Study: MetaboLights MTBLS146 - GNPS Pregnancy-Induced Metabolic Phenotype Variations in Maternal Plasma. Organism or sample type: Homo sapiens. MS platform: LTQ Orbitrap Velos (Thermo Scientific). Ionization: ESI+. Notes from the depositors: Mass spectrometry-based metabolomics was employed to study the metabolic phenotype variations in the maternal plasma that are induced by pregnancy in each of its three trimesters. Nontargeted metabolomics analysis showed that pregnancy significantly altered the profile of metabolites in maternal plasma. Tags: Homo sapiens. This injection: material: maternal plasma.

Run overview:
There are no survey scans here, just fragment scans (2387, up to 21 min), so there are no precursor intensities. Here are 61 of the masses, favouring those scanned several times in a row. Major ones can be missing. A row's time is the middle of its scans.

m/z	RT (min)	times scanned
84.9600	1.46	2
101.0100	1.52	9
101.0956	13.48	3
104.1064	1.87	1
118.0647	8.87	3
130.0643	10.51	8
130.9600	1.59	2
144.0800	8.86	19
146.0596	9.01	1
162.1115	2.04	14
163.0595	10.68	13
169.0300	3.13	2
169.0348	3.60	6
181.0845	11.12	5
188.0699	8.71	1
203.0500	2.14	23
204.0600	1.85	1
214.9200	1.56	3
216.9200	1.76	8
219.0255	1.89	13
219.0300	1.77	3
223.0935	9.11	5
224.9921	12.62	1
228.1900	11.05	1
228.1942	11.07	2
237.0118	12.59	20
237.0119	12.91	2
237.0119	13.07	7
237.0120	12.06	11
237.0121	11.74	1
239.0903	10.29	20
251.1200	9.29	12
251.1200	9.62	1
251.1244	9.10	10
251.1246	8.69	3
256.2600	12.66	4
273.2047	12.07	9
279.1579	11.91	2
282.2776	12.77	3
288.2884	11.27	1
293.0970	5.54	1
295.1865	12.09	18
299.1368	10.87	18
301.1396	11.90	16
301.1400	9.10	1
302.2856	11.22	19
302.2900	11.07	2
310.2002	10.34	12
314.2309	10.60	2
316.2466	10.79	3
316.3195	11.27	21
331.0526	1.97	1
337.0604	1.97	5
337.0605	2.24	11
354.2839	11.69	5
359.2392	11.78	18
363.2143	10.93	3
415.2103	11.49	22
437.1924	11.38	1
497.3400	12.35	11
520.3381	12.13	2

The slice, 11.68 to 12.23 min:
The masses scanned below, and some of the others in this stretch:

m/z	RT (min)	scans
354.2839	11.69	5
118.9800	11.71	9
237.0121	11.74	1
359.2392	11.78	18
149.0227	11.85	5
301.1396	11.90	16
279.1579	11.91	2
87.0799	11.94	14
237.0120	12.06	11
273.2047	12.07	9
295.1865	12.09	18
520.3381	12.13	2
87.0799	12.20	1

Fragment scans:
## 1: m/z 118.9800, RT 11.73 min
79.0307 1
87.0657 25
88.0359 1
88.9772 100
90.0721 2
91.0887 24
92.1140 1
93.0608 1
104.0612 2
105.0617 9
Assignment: Reads as inorganic or metal-containing ion. This scan alone may not settle the call.

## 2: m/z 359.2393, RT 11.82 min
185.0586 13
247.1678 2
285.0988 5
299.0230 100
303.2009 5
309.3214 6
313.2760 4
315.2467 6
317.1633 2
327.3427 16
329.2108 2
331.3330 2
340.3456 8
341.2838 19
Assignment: Reads as siloxane background ion. This scan alone may not settle the call.

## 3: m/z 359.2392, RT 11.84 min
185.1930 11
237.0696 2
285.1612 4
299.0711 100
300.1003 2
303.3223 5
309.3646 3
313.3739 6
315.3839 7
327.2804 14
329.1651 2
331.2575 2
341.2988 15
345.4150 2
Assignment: Reads as siloxane background ion. This scan alone may not settle the call.

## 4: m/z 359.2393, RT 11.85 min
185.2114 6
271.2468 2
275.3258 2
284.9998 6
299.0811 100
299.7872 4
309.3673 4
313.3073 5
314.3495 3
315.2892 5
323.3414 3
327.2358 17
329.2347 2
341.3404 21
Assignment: Reads as siloxane background ion. This scan alone may not settle the call.

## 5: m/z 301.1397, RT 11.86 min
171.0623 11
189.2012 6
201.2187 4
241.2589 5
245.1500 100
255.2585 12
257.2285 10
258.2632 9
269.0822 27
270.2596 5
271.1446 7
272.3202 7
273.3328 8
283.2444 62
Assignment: Ion formula probably C16H22NaO4+. This ion alone may not settle the call.
Peak assignments: 171.0623 C6H12NaO4+; 245.1500 C14H22NaO2+ (C2O2 lost)

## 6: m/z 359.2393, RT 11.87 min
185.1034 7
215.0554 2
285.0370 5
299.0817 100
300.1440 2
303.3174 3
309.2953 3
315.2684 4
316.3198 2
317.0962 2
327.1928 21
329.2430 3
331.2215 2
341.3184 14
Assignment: Reads as siloxane background ion. This scan alone may not settle the call.

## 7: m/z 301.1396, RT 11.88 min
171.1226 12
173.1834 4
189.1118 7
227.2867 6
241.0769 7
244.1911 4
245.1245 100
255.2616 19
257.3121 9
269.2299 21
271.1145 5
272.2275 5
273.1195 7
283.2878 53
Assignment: Ion formula probably C16H22NaO4+. This ion alone may not settle the call. Some main peaks are unassigned, so the spectrum may be mixed.

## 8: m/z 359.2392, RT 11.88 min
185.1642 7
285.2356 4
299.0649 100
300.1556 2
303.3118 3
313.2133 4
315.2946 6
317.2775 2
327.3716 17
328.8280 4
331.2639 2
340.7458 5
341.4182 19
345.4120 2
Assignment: Reads as siloxane background ion. This scan alone may not settle the call.

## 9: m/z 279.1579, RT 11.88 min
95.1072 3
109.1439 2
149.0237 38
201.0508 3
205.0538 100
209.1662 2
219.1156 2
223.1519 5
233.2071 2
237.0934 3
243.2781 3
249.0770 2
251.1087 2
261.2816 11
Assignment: Composition C16H23O4+; not identified further. This scan alone may not settle the call. Some main peaks are unassigned, so the spectrum may be mixed.

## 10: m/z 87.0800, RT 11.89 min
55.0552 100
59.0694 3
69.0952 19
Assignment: Ion formula probably C5H11O+. This scan alone may not settle the call.
Peak assignments: 55.0552 C4H7+ (CH4O lost)
Structure candidates for C5H10O [M+H]+, most likely first: Isovaleraldehyde, CC(C)CC=O 18%; 2-methylbutanal, CCC(C)C=O 5%; 2-Pentanone, CCCC(C)=O 4%; not listed 73%

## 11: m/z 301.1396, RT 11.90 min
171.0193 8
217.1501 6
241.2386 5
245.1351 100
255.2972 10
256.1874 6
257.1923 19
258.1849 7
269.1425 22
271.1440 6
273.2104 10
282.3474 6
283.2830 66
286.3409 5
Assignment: Ion formula probably C16H22NaO4+. This ion alone may not settle the call. Some main peaks are unassigned, so the spectrum may be mixed.

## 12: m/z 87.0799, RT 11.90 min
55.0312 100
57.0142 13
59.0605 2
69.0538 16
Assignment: Ion formula probably C5H11O+. This scan alone may not settle the call. Some main peaks are unassigned, so the spectrum may be mixed.

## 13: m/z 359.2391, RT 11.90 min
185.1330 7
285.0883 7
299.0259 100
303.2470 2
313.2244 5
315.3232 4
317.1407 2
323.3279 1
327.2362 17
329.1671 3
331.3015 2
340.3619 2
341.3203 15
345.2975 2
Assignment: Reads as siloxane background ion. This scan alone may not settle the call.

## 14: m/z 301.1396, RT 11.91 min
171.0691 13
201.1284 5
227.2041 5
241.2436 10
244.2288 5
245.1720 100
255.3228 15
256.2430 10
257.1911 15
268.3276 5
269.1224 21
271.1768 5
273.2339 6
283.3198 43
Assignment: Ion formula probably C16H22NaO4+. This ion alone may not settle the call. Some main peaks are unassigned, so the spectrum may be mixed.

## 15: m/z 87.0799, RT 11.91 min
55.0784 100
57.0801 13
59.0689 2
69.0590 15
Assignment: Ion formula probably C5H11O+. This scan alone may not settle the call. Some main peaks are unassigned, so the spectrum may be mixed.

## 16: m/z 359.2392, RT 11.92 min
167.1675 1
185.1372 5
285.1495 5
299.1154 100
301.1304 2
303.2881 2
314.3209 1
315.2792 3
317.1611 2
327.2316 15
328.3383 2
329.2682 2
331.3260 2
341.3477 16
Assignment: Reads as siloxane background ion. This scan alone may not settle the call.

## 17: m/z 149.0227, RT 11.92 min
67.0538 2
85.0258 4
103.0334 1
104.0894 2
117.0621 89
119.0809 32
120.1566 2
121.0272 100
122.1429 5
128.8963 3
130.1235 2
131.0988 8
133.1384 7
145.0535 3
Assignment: Ion formula probably C8H5O3+. May be an in-source fragment. Some main peaks are unassigned, so the spectrum may be mixed.

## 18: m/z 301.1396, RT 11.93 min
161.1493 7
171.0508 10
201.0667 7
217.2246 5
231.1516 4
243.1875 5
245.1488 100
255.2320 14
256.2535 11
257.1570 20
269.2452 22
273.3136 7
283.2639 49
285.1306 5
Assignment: Composition C16H22NaO4+; not identified further. This ion alone may not settle the call. Some main peaks are unassigned, so the spectrum may be mixed.

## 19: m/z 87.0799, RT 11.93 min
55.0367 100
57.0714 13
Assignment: Ion formula probably C5H11O+. This scan alone may not settle the call. Some main peaks are unassigned, so the spectrum may be mixed.

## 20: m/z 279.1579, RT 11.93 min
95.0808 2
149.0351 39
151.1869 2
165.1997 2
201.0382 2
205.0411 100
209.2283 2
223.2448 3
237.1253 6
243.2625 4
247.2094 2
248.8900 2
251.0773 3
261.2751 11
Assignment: Ion formula probably C16H23O4+. This scan alone may not settle the call. Some main peaks are unassigned, so the spectrum may be mixed.

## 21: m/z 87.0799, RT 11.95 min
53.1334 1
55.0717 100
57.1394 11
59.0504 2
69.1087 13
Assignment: Ion formula probably C5H11O+. This scan alone may not settle the call. Some main peaks are unassigned, so the spectrum may be mixed.

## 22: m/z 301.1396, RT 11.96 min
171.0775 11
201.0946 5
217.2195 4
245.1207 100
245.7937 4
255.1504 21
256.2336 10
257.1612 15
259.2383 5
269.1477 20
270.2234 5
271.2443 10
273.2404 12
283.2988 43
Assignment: Composition C16H22NaO4+; not identified further. This ion alone may not settle the call. Some main peaks are unassigned, so the spectrum may be mixed.

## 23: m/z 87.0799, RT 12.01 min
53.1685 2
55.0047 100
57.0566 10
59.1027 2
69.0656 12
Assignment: Composition C5H11O+; not identified further. This scan alone may not settle the call. Some main peaks are unassigned, so the spectrum may be mixed.

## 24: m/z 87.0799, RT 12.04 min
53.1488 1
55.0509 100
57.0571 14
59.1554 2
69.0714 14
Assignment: Composition C5H11O+; not identified further. This scan alone may not settle the call. Some main peaks are unassigned, so the spectrum may be mixed.

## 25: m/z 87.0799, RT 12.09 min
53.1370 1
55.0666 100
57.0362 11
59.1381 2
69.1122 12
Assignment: Ion formula probably C5H11O+. This scan alone may not settle the call. Some main peaks are unassigned, so the spectrum may be mixed.

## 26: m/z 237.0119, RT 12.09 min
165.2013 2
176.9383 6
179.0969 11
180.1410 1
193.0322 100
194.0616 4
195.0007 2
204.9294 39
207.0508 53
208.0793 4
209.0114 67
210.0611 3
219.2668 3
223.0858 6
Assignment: Reads as inorganic or metal-containing ion. This scan alone may not settle the call.

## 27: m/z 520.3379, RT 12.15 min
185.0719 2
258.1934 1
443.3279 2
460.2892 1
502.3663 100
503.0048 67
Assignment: Ion formula probably C26H51NO7P+. This scan alone may not settle the call. Some main peaks are unassigned, so the spectrum may be mixed.

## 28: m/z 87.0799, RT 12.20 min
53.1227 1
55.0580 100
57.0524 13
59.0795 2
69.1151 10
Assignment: Composition C5H11O+; not identified further. This scan alone may not settle the call. Some main peaks are unassigned, so the spectrum may be mixed.

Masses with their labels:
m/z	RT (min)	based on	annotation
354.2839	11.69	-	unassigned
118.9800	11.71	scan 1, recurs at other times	probably an inorganic or metal-containing ion (perhaps background, or a peak's tail)
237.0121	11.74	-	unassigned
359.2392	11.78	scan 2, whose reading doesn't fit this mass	unassigned
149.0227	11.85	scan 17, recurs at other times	tentatively C8H5O3+ (the spectrum may be mixed) (perhaps background, or a peak's tail)
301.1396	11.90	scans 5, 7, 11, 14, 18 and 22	tentatively C16H22NaO4+
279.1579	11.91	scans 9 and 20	probably C16H23O4+ (the spectrum may be mixed)
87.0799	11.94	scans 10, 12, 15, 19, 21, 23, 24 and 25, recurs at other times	tentatively C5H11O+ (perhaps background, or a peak's tail)
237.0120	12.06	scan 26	probably an inorganic or metal-containing ion
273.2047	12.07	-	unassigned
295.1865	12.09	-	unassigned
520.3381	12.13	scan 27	tentatively C26H51NO7P+ (the spectrum may be mixed)
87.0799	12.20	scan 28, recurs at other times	probably C5H11O+ (the spectrum may be mixed) (perhaps background, or a peak's tail)